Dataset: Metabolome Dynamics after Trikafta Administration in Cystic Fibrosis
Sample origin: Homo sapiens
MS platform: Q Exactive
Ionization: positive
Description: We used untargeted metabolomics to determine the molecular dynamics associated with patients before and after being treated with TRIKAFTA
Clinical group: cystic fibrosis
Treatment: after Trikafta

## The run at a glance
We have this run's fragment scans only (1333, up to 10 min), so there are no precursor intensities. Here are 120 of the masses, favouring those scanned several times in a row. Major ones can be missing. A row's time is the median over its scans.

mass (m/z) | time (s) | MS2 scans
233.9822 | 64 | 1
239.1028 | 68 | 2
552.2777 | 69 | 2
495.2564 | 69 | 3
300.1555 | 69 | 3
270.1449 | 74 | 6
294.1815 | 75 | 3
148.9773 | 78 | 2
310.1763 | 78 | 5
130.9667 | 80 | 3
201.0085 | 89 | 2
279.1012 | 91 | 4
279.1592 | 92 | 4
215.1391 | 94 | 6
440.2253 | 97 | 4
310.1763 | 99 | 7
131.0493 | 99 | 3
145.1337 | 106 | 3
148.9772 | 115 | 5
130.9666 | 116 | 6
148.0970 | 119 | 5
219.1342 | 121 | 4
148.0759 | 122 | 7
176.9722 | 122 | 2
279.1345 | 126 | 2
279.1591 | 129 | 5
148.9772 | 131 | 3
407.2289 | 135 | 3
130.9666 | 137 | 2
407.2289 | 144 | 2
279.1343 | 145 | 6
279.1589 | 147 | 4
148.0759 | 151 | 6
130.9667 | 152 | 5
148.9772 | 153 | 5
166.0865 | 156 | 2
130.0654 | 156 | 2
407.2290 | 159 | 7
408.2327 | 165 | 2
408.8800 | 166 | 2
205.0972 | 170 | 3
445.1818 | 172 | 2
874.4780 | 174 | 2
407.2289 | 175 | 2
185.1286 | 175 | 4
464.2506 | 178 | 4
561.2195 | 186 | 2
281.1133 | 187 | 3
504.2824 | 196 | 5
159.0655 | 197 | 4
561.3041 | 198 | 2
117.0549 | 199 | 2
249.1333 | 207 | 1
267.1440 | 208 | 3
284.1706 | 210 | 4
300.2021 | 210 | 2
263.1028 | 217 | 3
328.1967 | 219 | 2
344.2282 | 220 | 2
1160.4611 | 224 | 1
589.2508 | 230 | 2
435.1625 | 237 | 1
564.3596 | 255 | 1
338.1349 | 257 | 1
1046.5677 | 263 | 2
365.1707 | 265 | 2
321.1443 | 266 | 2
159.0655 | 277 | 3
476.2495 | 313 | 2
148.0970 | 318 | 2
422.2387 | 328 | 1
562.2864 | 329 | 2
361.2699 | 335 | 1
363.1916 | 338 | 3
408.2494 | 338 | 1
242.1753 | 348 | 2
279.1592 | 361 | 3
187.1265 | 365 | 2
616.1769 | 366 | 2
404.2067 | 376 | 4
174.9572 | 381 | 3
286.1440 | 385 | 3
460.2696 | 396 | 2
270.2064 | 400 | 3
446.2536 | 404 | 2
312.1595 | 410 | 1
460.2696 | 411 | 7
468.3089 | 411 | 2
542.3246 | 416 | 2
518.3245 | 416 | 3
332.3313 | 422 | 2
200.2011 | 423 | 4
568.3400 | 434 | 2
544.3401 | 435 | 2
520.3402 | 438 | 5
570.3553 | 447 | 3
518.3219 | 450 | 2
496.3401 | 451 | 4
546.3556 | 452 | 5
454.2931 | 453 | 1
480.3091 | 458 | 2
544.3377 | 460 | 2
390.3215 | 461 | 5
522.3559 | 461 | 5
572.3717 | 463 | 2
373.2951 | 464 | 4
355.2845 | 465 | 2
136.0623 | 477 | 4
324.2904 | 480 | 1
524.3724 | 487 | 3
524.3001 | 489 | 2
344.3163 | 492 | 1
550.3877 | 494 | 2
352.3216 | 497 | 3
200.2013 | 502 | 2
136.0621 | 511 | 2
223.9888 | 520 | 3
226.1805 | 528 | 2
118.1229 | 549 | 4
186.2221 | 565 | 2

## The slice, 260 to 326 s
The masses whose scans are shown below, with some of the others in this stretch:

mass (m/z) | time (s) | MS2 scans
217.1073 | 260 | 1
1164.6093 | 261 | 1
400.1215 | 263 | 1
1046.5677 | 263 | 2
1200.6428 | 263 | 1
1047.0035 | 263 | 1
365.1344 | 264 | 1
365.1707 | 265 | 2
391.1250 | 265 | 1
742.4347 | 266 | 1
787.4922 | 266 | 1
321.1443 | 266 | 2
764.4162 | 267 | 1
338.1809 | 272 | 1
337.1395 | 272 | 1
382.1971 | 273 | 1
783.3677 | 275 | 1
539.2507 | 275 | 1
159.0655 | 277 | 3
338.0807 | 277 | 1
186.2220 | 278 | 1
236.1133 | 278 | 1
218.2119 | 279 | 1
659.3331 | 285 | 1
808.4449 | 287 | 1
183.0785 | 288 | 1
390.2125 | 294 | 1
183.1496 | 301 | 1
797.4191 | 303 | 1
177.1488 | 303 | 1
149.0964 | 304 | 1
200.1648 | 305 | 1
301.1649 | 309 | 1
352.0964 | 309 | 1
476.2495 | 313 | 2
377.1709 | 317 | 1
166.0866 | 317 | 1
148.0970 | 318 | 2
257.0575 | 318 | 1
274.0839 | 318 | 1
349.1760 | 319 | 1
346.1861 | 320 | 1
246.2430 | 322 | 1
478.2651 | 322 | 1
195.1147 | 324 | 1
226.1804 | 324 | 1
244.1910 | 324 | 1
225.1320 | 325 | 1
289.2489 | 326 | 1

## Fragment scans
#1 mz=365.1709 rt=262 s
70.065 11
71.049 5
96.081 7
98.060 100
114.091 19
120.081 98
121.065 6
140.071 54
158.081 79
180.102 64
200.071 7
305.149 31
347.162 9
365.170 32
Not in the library, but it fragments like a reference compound (COC(=O)C(Cc1ccccc1)NC(=O)C(CC(=O)O)NCC(C)O) offset by +12.0000 = +C. Likely C18H24N2O6, observed as [M+H]+. The formula is firmer than the structure.
Peaks: 70.065 = C4H8N+ | 96.081 = C6H10N+ | 98.060 = C5H8NO+ | 114.091 = C6H12NO+ | 120.081 = C8H10N+ | 121.065 = C8H9O+ | 140.071 = C7H10NO2+ | 158.081 = C7H12NO3+ | 180.102 = C10H14NO2+ | 200.071 = C12H10NO2+ | 305.149 = C16H21N2O4+ loss of C2H4O2 | 365.170 = precursor

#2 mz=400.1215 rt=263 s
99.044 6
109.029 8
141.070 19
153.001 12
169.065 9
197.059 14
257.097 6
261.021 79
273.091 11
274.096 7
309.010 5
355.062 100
Best ion formula, uncertain: C21H22NO5S+.
Peaks: 99.044 = C5H7O2+ | 109.029 = C6H5O2+ | 141.070 = C11H9+ | 153.001 = C7H5O2S+ | 169.065 = C12H9O+ | 197.059 = C13H9O2+ | 257.097 = C19H13O+ | 261.021 = C13H9O4S+ | 273.091 = C19H13O2+ | 355.062 = C19H15O5S+ loss of C2H7N

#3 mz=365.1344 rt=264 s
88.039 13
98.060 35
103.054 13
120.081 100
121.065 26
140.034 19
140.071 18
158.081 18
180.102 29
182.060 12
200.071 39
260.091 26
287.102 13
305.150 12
Best ion formula, uncertain: C17H21N2O7+.
Peaks: 88.039 = C3H6NO2+ | 98.060 = C5H8NO+ | 103.054 = C8H7+ | 120.081 = C8H10N+ | 121.065 = C8H9O+ | 140.034 = C6H6NO3+ | 140.071 = C7H10NO2+ | 158.081 = C7H12NO3+ | 180.102 = C10H14NO2+ | 182.060 = C12H8NO+ | 200.071 = C12H10NO2+ | 260.091 = C14H14NO4+

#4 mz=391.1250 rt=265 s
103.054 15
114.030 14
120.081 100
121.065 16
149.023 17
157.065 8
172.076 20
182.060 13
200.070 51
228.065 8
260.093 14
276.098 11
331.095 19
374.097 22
Precursor loses NH3 to 374.097. Candidate ion formulas, none certain: C17H19N4O7+, score 0.85; C20H24ClN2O2S+, score 0.10. Top candidate: [M+H]+ of C17H18N4O7. Assuming C17H19N4O7+: fragments: 374.097 C17H16N3O7+, 276.098 C13H14N3O4+, 260.093 C14H14NO4+, 228.065 C13H10NO3+, 200.070 C12H10NO2+, 182.060 C12H8NO+, 172.076 C11H10NO+, 157.065 C11H9O+, 149.023 C8H5O3+, 121.065 C8H9O+, 120.081 C8H10N+, 114.030 C3H4N3O2+, 103.054 C8H7+.

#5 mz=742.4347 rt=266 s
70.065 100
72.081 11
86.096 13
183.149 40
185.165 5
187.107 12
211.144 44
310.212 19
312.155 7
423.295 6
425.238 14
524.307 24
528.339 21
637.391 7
Likely formula C34H59N7O11 ([M+H]+, ion C34H60N7O11+).
Peaks: 70.065 = C4H8N+ | 72.081 = C4H10N+ | 86.096 = C5H12N+ | 183.149 = C10H19N2O+ | 185.165 = C10H21N2O+ | 187.107 = C8H15N2O3+ | 211.144 = C11H19N2O2+ | 310.212 = C16H28N3O3+ | 312.155 = C14H22N3O5+ | 425.238 = C19H37O10+ | 637.391 = C31H53N6O8+

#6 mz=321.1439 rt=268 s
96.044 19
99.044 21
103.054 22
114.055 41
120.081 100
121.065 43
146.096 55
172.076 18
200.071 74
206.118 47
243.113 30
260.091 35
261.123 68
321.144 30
Level 3: related to the [M+H]+ ion of 3-amino-4-((1-methoxy-1-oxo-3-phenylpropan-2-yl)amino)-2-oxobutanoic acid, COC(=O)C(Cc1ccccc1)NCC(N)C(=O)C(=O)O, with +C2H2 (+26.0157 Da). So [M+H]+ of C16H20N2O5. Probably C2H2 more (two carbons and a double bond); the site is not known. Treat the relationship as a lead only.
Peaks: 96.044 = C5H6NO+ | 103.054 = C8H7+ | 114.055 = C5H8NO2+ | 120.081 = C8H10N+ | 121.065 = C8H9O+ | 146.096 = C10H12N+ | 172.076 = C11H10NO+ | 200.071 = C12H10NO2+ | 206.118 = C12H16NO2+ | 243.113 = C14H15N2O2+ loss of C2H6O3 | 260.091 = C14H14NO4+ loss of C2H7NO | 261.123 = C14H17N2O3+ loss of C2H4O2 | 321.144 = precursor

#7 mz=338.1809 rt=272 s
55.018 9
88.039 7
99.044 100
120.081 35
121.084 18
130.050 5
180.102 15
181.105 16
Best ion formula, uncertain: C14H28NO8+. A better scan would help confirm this.
Candidates for C14H24O8 [M+NH4]+, with the chance of each: 0.09 C=CC(=O)OCCOCCOCCOCCOCCC(=O)O | 0.03 C=CC(=O)OCCOCCOC(=O)OOOC(C)(C)CCC | 0.88 not listed
Peaks: 55.018 = C3H3O+ | 88.039 = C3H6NO2+ | 99.044 = C5H7O2+ | 120.081 = C8H10N+ | 130.050 = C5H8NO3+ | 180.102 = C10H14NO2+

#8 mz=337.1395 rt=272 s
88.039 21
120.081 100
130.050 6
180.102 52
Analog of 3-amino-4-((1-methoxy-1-oxo-3-phenylpropan-2-yl)amino)-2-oxobutanoic acid pentanoyl chloride (CCCCC(=O)NC(CNC(Cc1ccccc1)C(=O)OC)C(=O)C(=O)O); mass difference -42.0470, -C3H6. That gives C16H20N2O6 ([M+H]+).
Peaks: 88.039 = C3H6NO2+ | 120.081 = C8H10N+ | 130.050 = C5H8NO3+ | 180.102 = C10H14NO2+

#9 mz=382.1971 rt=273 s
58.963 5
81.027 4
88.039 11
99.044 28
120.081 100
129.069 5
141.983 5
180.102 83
Best ion formula, uncertain: C18H28N3O6+.
Peaks: 88.039 = C3H6NO2+ | 99.044 = C5H7O2+ | 120.081 = C8H10N+ | 129.069 = C10H9+ | 180.102 = C10H14NO2+

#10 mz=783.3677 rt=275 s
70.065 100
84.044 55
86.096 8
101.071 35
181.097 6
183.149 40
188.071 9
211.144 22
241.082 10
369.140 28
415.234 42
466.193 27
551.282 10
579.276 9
Likely formula C37H50N8O11 ([M+H]+, ion C37H51N8O11+).
Candidates for C37H50N8O11 [M+H]+, with the chance of each: 0.11 CCC(C)C(NC(=O)C1CCCN1C(=O)C(CCC(N)=O)NC(=O)C(CCC(=O)O)NC(=O)C1CCC(=O)N1)C(=O)NC(Cc1c[nH]c2ccccc12)C(=O)O (in silico) | 0.05 CC(C)CC(NC(=O)C1CCCN1C(=O)C(CCC(N)=O)NC(=O)C(CCC(=O)O)NC(=O)C1CCC(=O)N1)C(=O)NC(Cc1c[nH]c2ccccc12)C(=O)O (in silico) | 0.84 not listed
Peaks: 70.065 = C4H8N+ | 84.044 = C4H6NO+ | 86.096 = C5H12N+ | 101.071 = C4H9N2O+ | 181.097 = C9H13N2O2+ | 183.149 = C10H19N2O+ | 188.071 = C11H10NO2+ | 211.144 = C11H19N2O2+ | 241.082 = C10H13N2O5+ | 466.193 = C20H28N5O8+ | 551.282 = C25H39N6O8+ | 579.276 = C26H39N6O9+

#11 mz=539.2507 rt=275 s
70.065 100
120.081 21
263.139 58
Composition C28H35N4O7+; not identified further. Class: Polypeptides.
Peaks: 70.065 = C4H8N+ | 120.081 = C8H10N+ | 263.139 = C14H19N2O3+

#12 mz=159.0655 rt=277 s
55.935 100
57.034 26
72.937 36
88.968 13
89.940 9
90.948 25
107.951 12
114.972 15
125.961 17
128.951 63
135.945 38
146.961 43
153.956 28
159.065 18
Best ion formula, uncertain: C7H11O4+. A better scan would help confirm this. Some main peaks are unassigned, so the spectrum may be mixed.

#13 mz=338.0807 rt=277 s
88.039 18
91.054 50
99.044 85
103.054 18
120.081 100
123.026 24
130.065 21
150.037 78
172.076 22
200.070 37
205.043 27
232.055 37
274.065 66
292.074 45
Likely formula C14H15N3O5S ([M+H]+, ion C14H16N3O5S+).
Peaks: 88.039 = C3H6NO2+ | 91.054 = C7H7+ | 99.044 = C5H7O2+ | 103.054 = C8H7+ | 120.081 = C8H10N+ | 123.026 = C7H7S+ | 130.065 = C9H8N+ | 150.037 = C8H8NS+ | 172.076 = C11H10NO+ | 205.043 = C10H9N2OS+ | 232.055 = C13H12O2S+• | 274.065 = C13H12N3O2S+ loss of CH2O2 + H2O | 292.074 = C13H14N3O3S+ loss of CH2O2

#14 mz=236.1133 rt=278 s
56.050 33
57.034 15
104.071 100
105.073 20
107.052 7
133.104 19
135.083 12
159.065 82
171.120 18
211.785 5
Composition C9H18NO6+; not identified further.
Peaks: 57.034 = C3H5O+ | 159.065 = C7H11O4+ loss of C2H7NO2

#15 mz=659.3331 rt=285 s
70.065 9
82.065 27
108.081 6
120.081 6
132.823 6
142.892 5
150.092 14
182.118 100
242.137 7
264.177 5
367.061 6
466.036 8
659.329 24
Likely formula C38H46N2O8 ([M+H]+, ion C38H47N2O8+). Class: Carboxylic acids and derivatives.
Candidates, with the chance of each: 0.21 COC(=O)C1C(OC(=O)C2C(C(=O)OC3CC4CCC(C3C(=O)OC)N4C)C(c3ccccc3)C2c2ccccc2)CC2CCC1N2C as [M+H]+ | 0.19 COC(=O)C1C(OC(=O)C2C(c3ccccc3)C(C(=O)OC3CC4CCC(C3C(=O)OC)N4C)C2c2ccccc2)CC2CCC1N2C as [M+H]+ | 0.05 Methylecgonine cinnamate, COC(=O)C1C(OC(=O)C=Cc2ccccc2)CC2CCC1N2C as [2M+H]+ | 0.55 not listed
Peaks: 70.065 = C4H8N+ | 82.065 = C5H8N+ | 108.081 = C7H10N+ | 120.081 = C8H10N+ | 150.092 = C9H12NO+ | 182.118 = C10H16NO2+ | 659.329 = precursor

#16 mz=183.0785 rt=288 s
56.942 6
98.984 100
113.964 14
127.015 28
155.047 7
C6H15O4P, seen as [M+H]+; assigned to Triethyl phosphate, CCOP(=O)(OCC)OCC. Class: Organic phosphoric acids and derivatives.
Candidates for C6H15O4P [M+H]+, with the chance of each: 0.97 Triethyl phosphate, CCOP(=O)(OCC)OCC | 0.03 not listed
Peaks: 98.984 = H4O4P+ loss of C6H12 | 127.015 = C2H8O4P+ loss of C4H8 | 155.047 = C4H12O4P+ loss of C2H4

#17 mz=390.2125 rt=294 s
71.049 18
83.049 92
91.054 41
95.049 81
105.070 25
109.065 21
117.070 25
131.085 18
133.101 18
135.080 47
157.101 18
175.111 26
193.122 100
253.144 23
Likely formula C18H28O8 ([M+NH4]+, ion C18H32NO8+).
Peaks: 71.049 = C4H7O+ | 83.049 = C5H7O+ | 91.054 = C7H7+ | 95.049 = C6H7O+ | 105.070 = C8H9+ | 109.065 = C7H9O+ | 117.070 = C9H9+ | 131.085 = C10H11+ | 133.101 = C10H13+ | 135.080 = C9H11O+ | 157.101 = C12H13+ | 175.111 = C12H15O+ | 193.122 = C12H17O2+ | 253.144 = C14H21O4+

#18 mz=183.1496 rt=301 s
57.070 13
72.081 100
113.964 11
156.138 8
Likely formula C10H18N2O ([M+H]+, ion C10H19N2O+).
Peaks: 57.070 = C4H9+ | 72.081 = C4H10N+ | 156.138 = C9H18NO+ loss of HCN

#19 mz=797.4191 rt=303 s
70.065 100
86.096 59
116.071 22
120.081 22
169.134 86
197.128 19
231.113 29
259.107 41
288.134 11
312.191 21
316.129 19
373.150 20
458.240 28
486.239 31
Likely formula C39H56N8O10 ([M+H]+, ion C39H57N8O10+).
Peaks: 70.065 = C4H8N+ | 86.096 = C5H12N+ | 116.071 = C5H10NO2+ | 120.081 = C8H10N+ | 169.134 = C9H17N2O+ | 197.128 = C10H17N2O2+ | 231.113 = C13H15N2O2+ | 259.107 = C12H13N5O2+• | 288.134 = C15H18N3O3+ | 312.191 = C15H26N3O4+ | 316.129 = C16H18N3O4+ | 458.240 = C23H32N5O5+ | 486.239 = C29H32N3O4+

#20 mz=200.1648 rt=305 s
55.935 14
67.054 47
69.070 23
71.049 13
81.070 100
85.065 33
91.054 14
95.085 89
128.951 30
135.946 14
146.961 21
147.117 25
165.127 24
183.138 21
Composition C11H22NO2+; not identified further.
Peaks: 67.054 = C5H7+ | 69.070 = C5H9+ | 71.049 = C4H7O+ | 81.070 = C6H9+ | 85.065 = C5H9O+ | 91.054 = C7H7+ | 95.085 = C7H11+ | 147.117 = C11H15+ loss of 2 H2O + NH3 | 165.127 = C11H17O+ loss of H2O + NH3 | 183.138 = C11H19O2+ loss of NH3

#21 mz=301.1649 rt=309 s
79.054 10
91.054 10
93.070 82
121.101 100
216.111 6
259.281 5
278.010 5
Likely formula C15H24O6 ([M+H]+, ion C15H25O6+).
Peaks: 79.054 = C6H7+ | 91.054 = C7H7+ | 93.070 = C7H9+ | 121.101 = C9H13+

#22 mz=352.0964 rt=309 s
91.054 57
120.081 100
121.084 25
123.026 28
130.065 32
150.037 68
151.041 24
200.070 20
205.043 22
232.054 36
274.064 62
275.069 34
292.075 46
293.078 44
Likely formula C15H17N3O5S ([M+H]+, ion C15H18N3O5S+).
Peaks: 91.054 = C7H7+ | 120.081 = C8H10N+ | 123.026 = C7H7S+ | 130.065 = C9H8N+ | 150.037 = C8H8NS+ | 205.043 = C10H9N2OS+ | 232.054 = C11H10N3OS+ | 274.064 = C13H12N3O2S+ loss of C2H6O3 | 292.075 = C13H14N3O3S+ loss of C2H4O2

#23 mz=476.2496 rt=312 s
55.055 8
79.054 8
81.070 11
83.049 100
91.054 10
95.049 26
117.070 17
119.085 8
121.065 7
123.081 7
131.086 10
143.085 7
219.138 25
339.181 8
Likely formula C22H34O10 ([M+NH4]+, ion C22H38NO10+).
Peaks: 55.055 = C4H7+ | 79.054 = C6H7+ | 81.070 = C6H9+ | 83.049 = C5H7O+ | 91.054 = C7H7+ | 95.049 = C6H7O+ | 117.070 = C9H9+ | 119.085 = C9H11+ | 121.065 = C8H9O+ | 123.081 = C8H11O+ | 131.086 = C10H11+ | 143.085 = C11H11+ | 219.138 = C14H19O2+ | 339.181 = C18H27O6+

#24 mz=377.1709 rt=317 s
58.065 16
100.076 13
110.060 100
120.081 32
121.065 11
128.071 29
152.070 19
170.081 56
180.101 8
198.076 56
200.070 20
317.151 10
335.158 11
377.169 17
Best ion formula, uncertain: C19H25N2O6+.
Peaks: 58.065 = C3H8N+ | 100.076 = C5H10NO+ | 110.060 = C6H8NO+ | 120.081 = C8H10N+ | 121.065 = C8H9O+ | 128.071 = C6H10NO2+ | 152.070 = C8H10NO2+ | 170.081 = C8H12NO3+ | 180.101 = C10H14NO2+ | 198.076 = C9H12NO4+ | 200.070 = C12H10NO2+ | 377.169 = precursor

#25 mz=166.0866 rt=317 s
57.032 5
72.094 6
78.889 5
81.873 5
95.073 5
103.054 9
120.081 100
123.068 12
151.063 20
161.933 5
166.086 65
Likely formula C9H11NO2 ([M+H]+, ion C9H12NO2+).
Candidates for C9H11NO2 [M+H]+, with the chance of each: 0.48 Phenylalanine, NC(Cc1ccccc1)C(=O)O | 0.52 not listed
Peaks: 103.054 = C8H7+ loss of CH5NO2 | 120.081 = C8H10N+ loss of CH2O2 | 123.068 = C7H9NO+• | 151.063 = C8H9NO2+• | 166.086 = precursor

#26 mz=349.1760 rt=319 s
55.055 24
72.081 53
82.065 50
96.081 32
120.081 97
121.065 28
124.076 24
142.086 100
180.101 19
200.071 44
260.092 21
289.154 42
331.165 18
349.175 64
Likely formula C18H24N2O5 ([M+H]+, ion C18H25N2O5+).
Candidates for C18H24N2O5 [M+H]+, with the chance of each: 0.06 C=C(C)CNC(CC(=O)O)C(=O)NC(Cc1ccccc1)C(=O)OC (in silico) | 0.05 CCC=CNC(CC(=O)O)C(=O)NC(Cc1ccccc1)C(=O)OC (in silico) | 0.89 not listed
Peaks: 55.055 = C4H7+ | 72.081 = C4H10N+ | 82.065 = C5H8N+ | 96.081 = C6H10N+ | 120.081 = C8H10N+ | 121.065 = C8H9O+ | 124.076 = C7H10NO+ | 142.086 = C7H12NO2+ | 180.101 = C10H14NO2+ | 200.071 = C12H10NO2+ | 260.092 = C14H14NO4+ loss of C4H11NO | 289.154 = C16H21N2O3+ loss of C2H4O2 | 331.165 = C18H23N2O4+ loss of H2O | 349.175 = precursor

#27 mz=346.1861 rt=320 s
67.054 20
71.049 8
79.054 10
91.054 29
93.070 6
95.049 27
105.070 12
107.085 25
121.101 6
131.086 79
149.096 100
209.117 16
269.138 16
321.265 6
Likely formula C16H24O7 ([M+NH4]+, ion C16H28NO7+).
Peaks: 67.054 = C5H7+ | 71.049 = C4H7O+ | 79.054 = C6H7+ | 91.054 = C7H7+ | 93.070 = C7H9+ | 95.049 = C6H7O+ | 105.070 = C8H9+ | 107.085 = C8H11+ | 121.101 = C9H13+ | 131.086 = C10H11+ | 149.096 = C10H13O+ | 209.117 = C12H17O3+ | 269.138 = C14H21O5+ loss of C2H7NO2

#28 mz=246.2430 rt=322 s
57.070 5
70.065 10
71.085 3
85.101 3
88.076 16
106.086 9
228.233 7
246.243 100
Composition C14H32NO2+; not identified further.
Peaks: 57.070 = C4H9+ | 71.085 = C5H11+ | 85.101 = C6H13+ | 228.233 = C14H30NO+ loss of H2O | 246.243 = precursor

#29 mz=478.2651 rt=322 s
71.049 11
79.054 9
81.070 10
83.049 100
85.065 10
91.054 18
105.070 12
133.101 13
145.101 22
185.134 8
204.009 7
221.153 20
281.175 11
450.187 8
Best ion formula, uncertain: C22H40NO10+.
Peaks: 71.049 = C4H7O+ | 79.054 = C6H7+ | 81.070 = C6H9+ | 83.049 = C5H7O+ | 85.065 = C5H9O+ | 91.054 = C7H7+ | 105.070 = C8H9+ | 133.101 = C10H13+ | 145.101 = C11H13+ | 221.153 = C14H21O2+ | 281.175 = C16H25O4+

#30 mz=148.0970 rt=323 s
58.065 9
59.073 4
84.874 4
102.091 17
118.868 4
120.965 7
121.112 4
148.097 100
Composition C6H14NO3+; not identified further.
Peaks: 58.065 = C3H8N+ loss of C3H6O3 | 102.091 = C5H12NO+ loss of CH2O2 | 148.097 = precursor

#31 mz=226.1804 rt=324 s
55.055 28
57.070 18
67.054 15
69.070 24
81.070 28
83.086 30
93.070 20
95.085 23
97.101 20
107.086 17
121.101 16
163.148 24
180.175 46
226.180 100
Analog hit: FA 13:1;O2 | [M+H-H2O]+ | delta -0.9840 | +HN -O. That gives C13H24NO2+. Probably O replaced by NH (such as acid to amide); the site is not known. The scaffold is a hypothesis.
Peaks: 55.055 = C4H7+ | 57.070 = C4H9+ | 67.054 = C5H7+ | 69.070 = C5H9+ | 81.070 = C6H9+ | 83.086 = C6H11+ | 93.070 = C7H9+ | 95.085 = C7H11+ | 97.101 = C7H13+ | 107.086 = C8H11+ | 121.101 = C9H13+ | 163.148 = C12H19+ loss of CH5NO2 | 180.175 = C12H22N+ loss of CH2O2 | 226.180 = precursor

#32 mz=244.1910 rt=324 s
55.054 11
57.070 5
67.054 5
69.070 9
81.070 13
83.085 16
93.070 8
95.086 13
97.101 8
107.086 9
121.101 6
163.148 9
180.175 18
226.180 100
Likely formula C13H25NO3 ([M+H]+, ion C13H26NO3+).
Candidates for C13H25NO3 [M+H]+, with the chance of each: 0.21 13-amino-13-oxotridecanoic acid, NC(=O)CCCCCCCCCCCC(=O)O (in silico) | 0.79 not listed
Peaks: 55.054 = C4H7+ | 57.070 = C4H9+ | 67.054 = C5H7+ | 69.070 = C5H9+ | 81.070 = C6H9+ | 83.085 = C6H11+ | 93.070 = C7H9+ | 95.086 = C7H11+ | 97.101 = C7H13+ | 107.086 = C8H11+ | 121.101 = C9H13+ | 163.148 = C12H19+ | 180.175 = C12H22N+ loss of CH2O2 + H2O | 226.180 = C13H24NO2+ loss of H2O

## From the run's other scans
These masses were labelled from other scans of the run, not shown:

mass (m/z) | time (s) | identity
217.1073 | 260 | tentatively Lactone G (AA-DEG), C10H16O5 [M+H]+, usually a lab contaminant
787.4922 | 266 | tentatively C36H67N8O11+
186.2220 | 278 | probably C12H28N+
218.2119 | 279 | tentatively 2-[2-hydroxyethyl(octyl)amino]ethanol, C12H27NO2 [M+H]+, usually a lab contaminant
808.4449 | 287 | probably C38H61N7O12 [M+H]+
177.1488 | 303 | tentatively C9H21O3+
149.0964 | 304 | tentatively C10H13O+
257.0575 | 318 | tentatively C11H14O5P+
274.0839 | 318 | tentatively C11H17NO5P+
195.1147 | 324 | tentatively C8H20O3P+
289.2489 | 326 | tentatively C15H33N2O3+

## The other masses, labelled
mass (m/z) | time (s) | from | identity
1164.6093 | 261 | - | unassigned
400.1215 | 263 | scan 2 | tentatively C21H22NO5S+
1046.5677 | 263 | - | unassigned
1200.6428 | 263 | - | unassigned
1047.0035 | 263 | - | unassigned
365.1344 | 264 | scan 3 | tentatively C17H21N2O7+
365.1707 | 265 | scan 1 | probably C18H24N2O6 [M+H]+
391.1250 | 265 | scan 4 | unassigned
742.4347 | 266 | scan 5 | probably C34H59N7O11 [M+H]+
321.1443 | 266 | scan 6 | probably C16H20N2O5 [M+H]+
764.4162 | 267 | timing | probably [M+Na]+ of the molecule that gives 742.4347 (C34H59N7O11)
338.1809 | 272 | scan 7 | tentatively C14H28NO8+
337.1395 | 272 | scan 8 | probably C16H20N2O6 [M+H]+
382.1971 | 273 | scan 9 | tentatively C18H28N3O6+
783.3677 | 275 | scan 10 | probably C37H50N8O11 [M+H]+
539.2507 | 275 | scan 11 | C28H35N4O7+
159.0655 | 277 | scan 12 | tentatively C7H11O4+ (the spectrum may be mixed)
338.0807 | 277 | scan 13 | probably C14H15N3O5S [M+H]+
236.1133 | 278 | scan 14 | C9H18NO6+
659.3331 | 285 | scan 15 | probably C38H46N2O8 [M+H]+
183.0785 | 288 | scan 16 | Triethyl phosphate, C6H15O4P [M+H]+, usually a lab contaminant
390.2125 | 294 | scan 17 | probably C18H28O8 [M+NH4]+
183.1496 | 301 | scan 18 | probably C10H18N2O [M+H]+
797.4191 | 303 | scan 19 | probably C39H56N8O10 [M+H]+
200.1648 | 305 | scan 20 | C11H22NO2+
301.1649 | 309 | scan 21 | probably C15H24O6 [M+H]+
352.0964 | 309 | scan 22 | probably C15H17N3O5S [M+H]+
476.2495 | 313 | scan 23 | probably C22H34O10 [M+NH4]+
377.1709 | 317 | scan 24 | tentatively C19H25N2O6+
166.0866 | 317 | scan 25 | probably C9H11NO2 [M+H]+
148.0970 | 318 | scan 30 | C6H14NO3+
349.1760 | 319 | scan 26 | probably C18H24N2O5 [M+H]+
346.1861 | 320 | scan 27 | probably C16H24O7 [M+NH4]+
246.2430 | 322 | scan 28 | C14H32NO2+
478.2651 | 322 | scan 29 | tentatively C22H40NO10+
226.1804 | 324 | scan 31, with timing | probably [M+H-H2O]+ of the molecule that gives 244.1910 (C13H25NO3)
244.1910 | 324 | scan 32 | probably C13H25NO3 [M+H]+
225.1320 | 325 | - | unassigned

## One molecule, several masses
- At 266 s, 2 masses probably come from one molecule, C34H59N7O11: 742.4347 [M+H]+ and 764.4162 [M+Na]+.
- At 324 s, 2 masses probably come from one molecule, C13H25NO3: 244.1910 [M+H]+ and 226.1804 [M+H-H2O]+.